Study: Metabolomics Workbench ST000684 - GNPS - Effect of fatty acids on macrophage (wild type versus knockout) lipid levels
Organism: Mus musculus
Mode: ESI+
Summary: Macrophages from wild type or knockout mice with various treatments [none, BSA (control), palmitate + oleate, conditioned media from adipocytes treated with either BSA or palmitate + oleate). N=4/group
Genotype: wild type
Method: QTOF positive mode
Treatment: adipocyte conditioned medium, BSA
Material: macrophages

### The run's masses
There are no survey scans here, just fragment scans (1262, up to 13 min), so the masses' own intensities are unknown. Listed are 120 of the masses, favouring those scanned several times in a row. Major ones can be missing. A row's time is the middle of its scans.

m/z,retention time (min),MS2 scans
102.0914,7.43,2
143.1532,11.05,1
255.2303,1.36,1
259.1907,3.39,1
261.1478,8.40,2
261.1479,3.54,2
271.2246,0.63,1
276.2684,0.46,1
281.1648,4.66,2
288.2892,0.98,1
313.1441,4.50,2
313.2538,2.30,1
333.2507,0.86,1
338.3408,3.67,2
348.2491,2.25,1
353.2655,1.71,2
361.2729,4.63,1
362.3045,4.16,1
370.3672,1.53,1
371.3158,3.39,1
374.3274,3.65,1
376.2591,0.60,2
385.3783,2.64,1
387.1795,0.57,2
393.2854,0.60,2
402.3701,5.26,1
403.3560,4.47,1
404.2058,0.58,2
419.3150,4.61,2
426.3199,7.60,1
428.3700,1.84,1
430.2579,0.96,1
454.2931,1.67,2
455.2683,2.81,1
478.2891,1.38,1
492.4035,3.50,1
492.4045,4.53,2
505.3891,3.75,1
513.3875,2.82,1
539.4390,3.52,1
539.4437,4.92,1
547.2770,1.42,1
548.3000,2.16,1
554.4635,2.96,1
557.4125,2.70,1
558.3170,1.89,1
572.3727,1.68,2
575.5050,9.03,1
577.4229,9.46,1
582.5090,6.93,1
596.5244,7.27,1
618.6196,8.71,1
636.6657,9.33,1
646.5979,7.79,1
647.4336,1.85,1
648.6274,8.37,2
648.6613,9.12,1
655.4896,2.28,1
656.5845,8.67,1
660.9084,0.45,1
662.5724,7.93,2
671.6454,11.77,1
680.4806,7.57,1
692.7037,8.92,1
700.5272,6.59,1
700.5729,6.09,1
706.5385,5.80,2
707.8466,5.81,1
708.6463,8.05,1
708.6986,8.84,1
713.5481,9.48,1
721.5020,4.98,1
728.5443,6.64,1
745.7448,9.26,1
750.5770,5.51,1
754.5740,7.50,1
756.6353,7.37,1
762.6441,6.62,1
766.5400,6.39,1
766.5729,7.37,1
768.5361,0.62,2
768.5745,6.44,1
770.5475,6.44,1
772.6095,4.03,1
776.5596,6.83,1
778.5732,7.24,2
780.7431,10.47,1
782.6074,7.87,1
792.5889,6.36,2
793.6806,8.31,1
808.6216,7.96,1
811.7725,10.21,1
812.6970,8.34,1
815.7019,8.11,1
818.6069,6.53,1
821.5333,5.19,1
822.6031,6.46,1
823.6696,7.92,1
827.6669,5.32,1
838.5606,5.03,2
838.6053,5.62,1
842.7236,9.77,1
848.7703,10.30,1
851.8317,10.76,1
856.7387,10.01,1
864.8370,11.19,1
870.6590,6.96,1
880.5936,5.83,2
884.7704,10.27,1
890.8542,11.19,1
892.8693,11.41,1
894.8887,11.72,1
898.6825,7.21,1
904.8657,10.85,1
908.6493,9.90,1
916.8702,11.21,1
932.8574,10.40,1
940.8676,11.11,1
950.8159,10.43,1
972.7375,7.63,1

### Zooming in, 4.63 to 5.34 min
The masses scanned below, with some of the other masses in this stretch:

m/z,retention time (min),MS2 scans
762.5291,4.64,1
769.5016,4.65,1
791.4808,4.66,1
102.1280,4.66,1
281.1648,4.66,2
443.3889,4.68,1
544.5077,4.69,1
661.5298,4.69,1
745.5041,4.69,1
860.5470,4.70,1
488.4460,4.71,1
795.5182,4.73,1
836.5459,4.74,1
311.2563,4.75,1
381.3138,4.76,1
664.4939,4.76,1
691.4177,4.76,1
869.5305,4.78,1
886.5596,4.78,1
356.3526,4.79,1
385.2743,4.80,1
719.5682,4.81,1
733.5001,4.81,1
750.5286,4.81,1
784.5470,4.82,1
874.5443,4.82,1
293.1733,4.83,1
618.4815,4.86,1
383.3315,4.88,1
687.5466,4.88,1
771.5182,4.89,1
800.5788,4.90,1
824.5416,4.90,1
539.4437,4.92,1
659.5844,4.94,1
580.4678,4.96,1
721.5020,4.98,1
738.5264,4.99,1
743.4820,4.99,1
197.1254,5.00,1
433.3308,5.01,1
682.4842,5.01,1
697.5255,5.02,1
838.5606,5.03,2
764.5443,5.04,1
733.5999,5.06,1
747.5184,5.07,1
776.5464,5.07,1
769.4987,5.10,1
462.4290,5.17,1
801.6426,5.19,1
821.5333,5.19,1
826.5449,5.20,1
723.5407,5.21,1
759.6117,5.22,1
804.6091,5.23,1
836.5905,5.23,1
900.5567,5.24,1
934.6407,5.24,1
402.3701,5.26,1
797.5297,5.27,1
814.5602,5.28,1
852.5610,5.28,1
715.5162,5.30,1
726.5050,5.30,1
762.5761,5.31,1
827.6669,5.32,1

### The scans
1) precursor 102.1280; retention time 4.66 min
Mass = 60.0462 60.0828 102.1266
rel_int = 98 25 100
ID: Best ion formula, uncertain: C6H16N+.

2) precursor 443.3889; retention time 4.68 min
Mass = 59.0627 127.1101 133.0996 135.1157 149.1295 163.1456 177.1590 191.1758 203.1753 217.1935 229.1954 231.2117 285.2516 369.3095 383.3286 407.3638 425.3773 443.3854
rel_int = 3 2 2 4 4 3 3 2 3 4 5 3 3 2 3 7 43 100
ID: Ion formula C30H51O2+; adduct and structure open. Class: Prenol lipids.
Assigned peaks:
- 443.3854 = C30H51O2+ precursor
- 425.3773 = C30H49O+
- 383.3286 = C27H43O+
- 231.2117 = C17H27+
- 229.1954 = C17H25+
Structure candidates, most likely first:
- Panaxadiol, CC1(C)CCCC(C)(C2CCC3(C)C2C(O)CC2C4(C)CCC(O)C(C)(C)C4CCC23C)O1 as [M+H-H2O]+ 6%
- 3-epi-glochidiol, C=C(C)C1CCC2(C)CCC3(C)C(CCC4C5(C)C(O)CC(O)C(C)(C)C5CCC43C)C12 as [M+H]+ 4%
- other 90%

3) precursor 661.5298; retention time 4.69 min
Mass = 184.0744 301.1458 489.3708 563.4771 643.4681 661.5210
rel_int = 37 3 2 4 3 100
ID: Fragments are those of a sphingomyelin. Mass fits SM 31:1;O2, C36H73N2O6P, as [M+H]+. Sum composition; the individual chains are not resolved.
Assigned peaks:
- 661.5210 = C36H74N2O6P+ precursor
- 489.3708 = C27H54O5P+

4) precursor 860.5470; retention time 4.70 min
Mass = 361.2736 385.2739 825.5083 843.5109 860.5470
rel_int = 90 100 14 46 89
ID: Best ion formula, uncertain: C48H79NO10P+.
Assigned peaks:
- 860.5470 = C48H79NO10P+ precursor
- 825.5083 = C48H74O9P+
- 385.2739 = C25H37O3+
- 361.2736 = C23H37O3+

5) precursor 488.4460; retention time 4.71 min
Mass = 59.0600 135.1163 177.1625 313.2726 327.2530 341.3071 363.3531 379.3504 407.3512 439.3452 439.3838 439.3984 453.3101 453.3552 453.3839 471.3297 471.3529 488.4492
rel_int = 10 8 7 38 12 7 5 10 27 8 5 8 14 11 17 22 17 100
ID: Low-mass fragments fit 135.1163 C10H15+, 59.0600 C2H7N2+.

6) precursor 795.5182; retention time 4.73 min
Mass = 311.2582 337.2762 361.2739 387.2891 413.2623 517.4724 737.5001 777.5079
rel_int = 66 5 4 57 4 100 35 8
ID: Ion C44H76O10P+, likely [M+H]+ of C44H75O10P; structure open.
Assigned peaks:
- 777.5079 = C44H74O9P+
- 517.4724 = C31H66O3P+
- 387.2891 = C25H39O3+
- 361.2739 = C23H37O3+
- 311.2582 = C19H35O3+

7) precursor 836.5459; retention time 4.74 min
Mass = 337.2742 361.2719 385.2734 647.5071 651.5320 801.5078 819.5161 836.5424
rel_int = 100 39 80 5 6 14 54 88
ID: Ion C46H79NO10P+, likely [M+NH4]+ of C46H75O10P; structure open.
Assigned peaks:
- 836.5424 = C46H79NO10P+ precursor
- 819.5161 = C46H76O10P+
- 801.5078 = C46H74O9P+
- 385.2734 = C25H37O3+
- 361.2719 = C23H37O3+
- 337.2742 = C21H37O3+

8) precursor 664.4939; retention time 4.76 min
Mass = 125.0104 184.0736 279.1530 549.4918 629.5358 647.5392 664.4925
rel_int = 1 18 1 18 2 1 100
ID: Fragments are those of a phosphatidylcholine. Mass fits PC 27:0, C35H70NO8P, as [M+H]+.
Assigned peaks:
- 664.4925 = C35H71NO8P+ precursor
- 184.0736 = C5H15NO4P+

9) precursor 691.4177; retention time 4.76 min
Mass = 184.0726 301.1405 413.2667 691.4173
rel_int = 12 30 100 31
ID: Ion C40H60NaO8+, likely [M+Na]+ of C40H60O8; structure open.
Assigned peaks:
- 691.4173 = C40H60NaO8+ precursor
- 301.1405 = C16H22NaO4+

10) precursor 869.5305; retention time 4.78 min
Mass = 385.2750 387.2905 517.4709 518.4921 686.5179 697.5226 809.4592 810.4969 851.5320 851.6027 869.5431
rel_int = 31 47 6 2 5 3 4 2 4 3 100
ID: Best ion formula, uncertain: C50H78O10P+.
Assigned peaks:
- 387.2905 = C25H39O3+
- 385.2750 = C25H37O3+

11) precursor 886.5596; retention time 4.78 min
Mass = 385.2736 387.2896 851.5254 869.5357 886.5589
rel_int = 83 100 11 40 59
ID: Ion C50H81NO10P+, likely [M+NH4]+ of C50H77O10P; structure open.
Assigned peaks:
- 886.5589 = C50H81NO10P+ precursor
- 869.5357 = C50H78O10P+
- 851.5254 = C50H76O9P+
- 387.2896 = C25H39O3+
- 385.2736 = C25H37O3+

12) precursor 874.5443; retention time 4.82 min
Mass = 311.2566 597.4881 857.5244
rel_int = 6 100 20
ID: PI 36:5, C45H77O13P, [M+NH4]+; phosphatidylinositol by its class-specific fragments.
Assigned peaks:
- 311.2566 = C19H35O3+

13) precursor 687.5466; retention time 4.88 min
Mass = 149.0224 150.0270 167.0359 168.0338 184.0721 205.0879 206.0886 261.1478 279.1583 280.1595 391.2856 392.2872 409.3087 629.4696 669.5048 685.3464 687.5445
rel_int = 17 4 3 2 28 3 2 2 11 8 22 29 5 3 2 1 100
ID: Level 3: SM 33:2;O2 | C38H75N2O6P | [M+H]+.
Assigned peaks:
- 687.5445 = C38H76N2O6P+ precursor
- 409.3087 = C21H46O5P+
- 261.1478 = C16H21O3+
- 149.0224 = C8H5O3+

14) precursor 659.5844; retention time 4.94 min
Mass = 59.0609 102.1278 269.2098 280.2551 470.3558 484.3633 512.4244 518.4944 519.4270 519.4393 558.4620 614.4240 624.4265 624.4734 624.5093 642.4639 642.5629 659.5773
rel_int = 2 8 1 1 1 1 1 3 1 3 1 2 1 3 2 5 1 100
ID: Low-mass fragments fit 102.1278 C6H16N+, 59.0609 C2H7N2+.

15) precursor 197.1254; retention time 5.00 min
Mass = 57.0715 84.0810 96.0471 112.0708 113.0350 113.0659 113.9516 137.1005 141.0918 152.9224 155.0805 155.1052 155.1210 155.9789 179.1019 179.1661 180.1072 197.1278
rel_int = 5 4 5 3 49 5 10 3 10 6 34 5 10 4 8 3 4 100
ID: Low-mass fragments fit 84.0810 C5H10N+.

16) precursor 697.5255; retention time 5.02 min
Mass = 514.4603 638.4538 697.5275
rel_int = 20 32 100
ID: Lipid SM 32:1;O2 (C37H75N2O6P, [M+Na]+); chains and positions are not fixed.
Assigned peaks:
- 697.5275 = C37H75N2NaO6P+ precursor
- 638.4538 = C34H66NNaO6P+

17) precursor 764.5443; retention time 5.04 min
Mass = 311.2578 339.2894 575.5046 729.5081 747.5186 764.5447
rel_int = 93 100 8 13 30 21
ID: Best ion formula, uncertain: C40H79NO10P+.
Assigned peaks:
- 764.5447 = C40H79NO10P+ precursor
- 747.5186 = C40H76O10P+
- 729.5081 = C40H74O9P+
- 575.5046 = C37H67O4+
- 339.2894 = C21H39O3+
- 311.2578 = C19H35O3+

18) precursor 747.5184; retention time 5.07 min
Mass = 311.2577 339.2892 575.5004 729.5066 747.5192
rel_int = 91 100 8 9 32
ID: Ion C40H76O10P+, likely [M+H]+ of C40H75O10P; structure open. Class: Glycerophospholipids.
Assigned peaks:
- 747.5192 = C40H76O10P+ precursor
- 729.5066 = C40H74O9P+
- 575.5004 = C37H67O4+
- 339.2892 = C21H39O3+
- 311.2577 = C19H35O3+

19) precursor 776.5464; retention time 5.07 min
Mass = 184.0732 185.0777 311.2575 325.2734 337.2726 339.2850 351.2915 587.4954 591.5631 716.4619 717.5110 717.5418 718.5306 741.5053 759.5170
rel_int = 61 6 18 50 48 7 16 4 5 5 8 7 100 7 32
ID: Ion formula C41H79NO10P+; adduct and structure open.
Assigned peaks:
- 759.5170 = C41H76O10P+
- 741.5053 = C41H74O9P+
- 717.5418 = C40H78O8P+
- 351.2915 = C25H37N+•
- 337.2726 = C21H37O3+
- 325.2734 = C20H37O3+
- 311.2575 = C19H35O3+
- 184.0732 = C5H15NO4P+

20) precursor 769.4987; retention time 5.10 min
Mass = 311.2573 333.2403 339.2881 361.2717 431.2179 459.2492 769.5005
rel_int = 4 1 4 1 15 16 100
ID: Comes out with scan 18, and the two masses fit one molecule, C40H75O10P, as [M+H]+ there and [M+Na]+ here. The ion is then C40H75NaO10P+.
Assigned peaks:
- 769.5005 = C40H75NaO10P+ precursor
- 333.2403 = C19H34NaO3+
- 311.2573 = C19H35O3+

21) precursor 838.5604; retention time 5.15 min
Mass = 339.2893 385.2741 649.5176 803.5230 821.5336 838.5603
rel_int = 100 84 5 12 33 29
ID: Best ion formula, uncertain: C46H81NO10P+.
Assigned peaks:
- 838.5603 = C46H81NO10P+ precursor
- 821.5336 = C46H78O10P+
- 803.5230 = C46H76O9P+
- 385.2741 = C25H37O3+
- 339.2893 = C21H39O3+

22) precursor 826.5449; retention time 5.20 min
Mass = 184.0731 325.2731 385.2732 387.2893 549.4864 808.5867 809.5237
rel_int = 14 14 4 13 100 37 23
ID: Fragments are those of a phosphatidylinositol. Mass fits PI 32:1, C41H77O13P, as [M+NH4]+. Sum composition; the individual chains are not resolved.
Assigned peaks:
- 549.4864 = C35H65O4+
- 387.2893 = C25H39O3+
- 325.2731 = C20H37O3+

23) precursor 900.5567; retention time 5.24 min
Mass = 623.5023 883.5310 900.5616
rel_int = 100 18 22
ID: Ion C47H83NO13P+, likely [M+NH4]+ of C47H79O13P; structure open. Class: Glycerophospholipids.
Assigned peaks:
- 900.5616 = C47H83NO13P+ precursor
- 883.5310 = C47H80O13P+

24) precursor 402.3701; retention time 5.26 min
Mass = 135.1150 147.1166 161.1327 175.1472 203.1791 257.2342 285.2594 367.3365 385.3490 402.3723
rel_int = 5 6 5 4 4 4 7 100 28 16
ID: Ion formula C27H48NO+; adduct and structure open. Class: Steroids and steroid derivatives.
Assigned peaks:
- 402.3723 = C27H48NO+ precursor
- 367.3365 = C27H43+
- 203.1791 = C15H23+
- 175.1472 = C13H19+
- 161.1327 = C12H17+
- 147.1166 = C11H15+

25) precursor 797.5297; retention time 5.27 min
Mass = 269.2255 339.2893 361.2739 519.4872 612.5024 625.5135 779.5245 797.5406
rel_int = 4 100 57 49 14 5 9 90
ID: Best ion formula, uncertain: C44H78O10P+.
Assigned peaks:
- 797.5406 = C44H78O10P+ precursor
- 779.5245 = C44H76O9P+
- 519.4872 = C31H68O3P+
- 361.2739 = C23H37O3+
- 339.2893 = C21H39O3+
- 269.2255 = C20H29+

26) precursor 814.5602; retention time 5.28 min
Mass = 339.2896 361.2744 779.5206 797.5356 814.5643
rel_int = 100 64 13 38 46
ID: Ion C44H81NO10P+, likely [M+NH4]+ of C44H77O10P; structure open.
Assigned peaks:
- 814.5643 = C44H81NO10P+ precursor
- 797.5356 = C44H78O10P+
- 779.5206 = C44H76O9P+
- 361.2744 = C23H37O3+
- 339.2896 = C21H39O3+

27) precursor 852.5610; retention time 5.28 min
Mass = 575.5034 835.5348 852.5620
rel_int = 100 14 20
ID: Ion C43H83NO13P+, likely [M+NH4]+ of C43H79O13P; structure open.
Assigned peaks:
- 852.5620 = C43H83NO13P+ precursor
- 835.5348 = C43H80O13P+
- 575.5034 = C37H67O4+

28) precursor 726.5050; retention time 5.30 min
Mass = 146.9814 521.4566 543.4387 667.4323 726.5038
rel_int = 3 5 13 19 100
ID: Lipid PC 30:1 (C38H74NO8P, [M+Na]+); chains and positions are not fixed.
Assigned peaks:
- 726.5038 = C38H74NNaO8P+ precursor
- 667.4323 = C35H65NaO8P+
- 146.9814 = C2H5NaO4P+

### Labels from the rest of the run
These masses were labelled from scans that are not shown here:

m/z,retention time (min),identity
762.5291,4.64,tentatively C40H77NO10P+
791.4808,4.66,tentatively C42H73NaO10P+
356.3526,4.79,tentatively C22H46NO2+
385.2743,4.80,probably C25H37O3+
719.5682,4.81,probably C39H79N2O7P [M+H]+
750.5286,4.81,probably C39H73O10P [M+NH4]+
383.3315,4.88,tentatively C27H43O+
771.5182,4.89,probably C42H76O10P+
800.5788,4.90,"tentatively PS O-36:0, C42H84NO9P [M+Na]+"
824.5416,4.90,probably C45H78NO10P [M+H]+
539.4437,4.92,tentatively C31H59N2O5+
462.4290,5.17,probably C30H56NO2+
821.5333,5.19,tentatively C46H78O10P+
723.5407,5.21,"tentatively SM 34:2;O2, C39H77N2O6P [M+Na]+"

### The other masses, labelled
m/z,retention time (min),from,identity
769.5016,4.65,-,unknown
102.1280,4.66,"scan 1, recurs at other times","tentatively C6H16N+ (perhaps background, or a peak's tail)"
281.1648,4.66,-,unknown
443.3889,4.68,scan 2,C30H51O2+
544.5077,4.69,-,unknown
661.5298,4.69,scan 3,"SM 31:1;O2, C36H73N2O6P [M+H]+"
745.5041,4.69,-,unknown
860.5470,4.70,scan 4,tentatively C48H79NO10P+
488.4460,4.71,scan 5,unknown
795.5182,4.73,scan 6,probably C44H75O10P [M+H]+
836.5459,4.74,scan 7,probably C46H75O10P [M+NH4]+
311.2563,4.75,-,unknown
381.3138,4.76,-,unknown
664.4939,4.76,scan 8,"PC 27:0, C35H70NO8P [M+H]+"
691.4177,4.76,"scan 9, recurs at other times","probably C40H60O8 [M+Na]+ (perhaps background, or a peak's tail)"
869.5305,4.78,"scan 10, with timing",probably [M+H]+ of the molecule that gives 886.5596 (C50H77O10P)
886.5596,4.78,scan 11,probably C50H77O10P [M+NH4]+
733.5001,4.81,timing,probably [M+H]+ of the molecule that gives 750.5286 (C39H73O10P)
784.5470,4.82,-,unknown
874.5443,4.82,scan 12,"PI 36:5, C45H77O13P [M+NH4]+"
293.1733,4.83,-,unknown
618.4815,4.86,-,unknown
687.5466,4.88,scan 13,"SM 33:2;O2, C38H75N2O6P [M+H]+"
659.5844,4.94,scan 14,unknown
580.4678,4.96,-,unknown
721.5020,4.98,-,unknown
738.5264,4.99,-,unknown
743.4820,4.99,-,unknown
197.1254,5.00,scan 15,unknown
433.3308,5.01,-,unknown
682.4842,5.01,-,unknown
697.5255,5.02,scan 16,"SM 32:1;O2, C37H75N2O6P [M+Na]+"
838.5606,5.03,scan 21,tentatively C46H81NO10P+
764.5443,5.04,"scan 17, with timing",probably [M+NH4]+ of the molecule that gives 747.5184 (C40H75O10P)
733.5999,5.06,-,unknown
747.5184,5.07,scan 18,probably C40H75O10P [M+H]+
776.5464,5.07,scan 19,C41H79NO10P+
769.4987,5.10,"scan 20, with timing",probably [M+Na]+ of the molecule that gives 747.5184 (C40H75O10P)
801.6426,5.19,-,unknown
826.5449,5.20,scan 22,"PI 32:1, C41H77O13P [M+NH4]+"
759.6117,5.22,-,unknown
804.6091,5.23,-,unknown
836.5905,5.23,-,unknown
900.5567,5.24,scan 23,probably C47H79O13P [M+NH4]+
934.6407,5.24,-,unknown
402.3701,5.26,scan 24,C27H48NO+
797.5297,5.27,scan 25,tentatively C44H78O10P+
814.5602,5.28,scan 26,probably C44H77O10P [M+NH4]+
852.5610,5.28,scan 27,probably C43H79O13P [M+NH4]+
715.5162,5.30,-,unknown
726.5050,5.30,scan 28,"PC 30:1, C38H74NO8P [M+Na]+"
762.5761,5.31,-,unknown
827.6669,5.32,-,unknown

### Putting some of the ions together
- At 4.78 min, 2 masses probably come from one molecule, C50H77O10P: 886.5596 [M+NH4]+ and 869.5305 [M+H]+.
- At 4.81 min, 2 masses probably come from one molecule, C39H73O10P: 750.5286 [M+NH4]+ and 733.5001 [M+H]+.
- At 5.07 min, 3 masses probably come from one molecule, C40H75O10P: 747.5184 [M+H]+, 769.4987 [M+Na]+ and 764.5443 [M+NH4]+.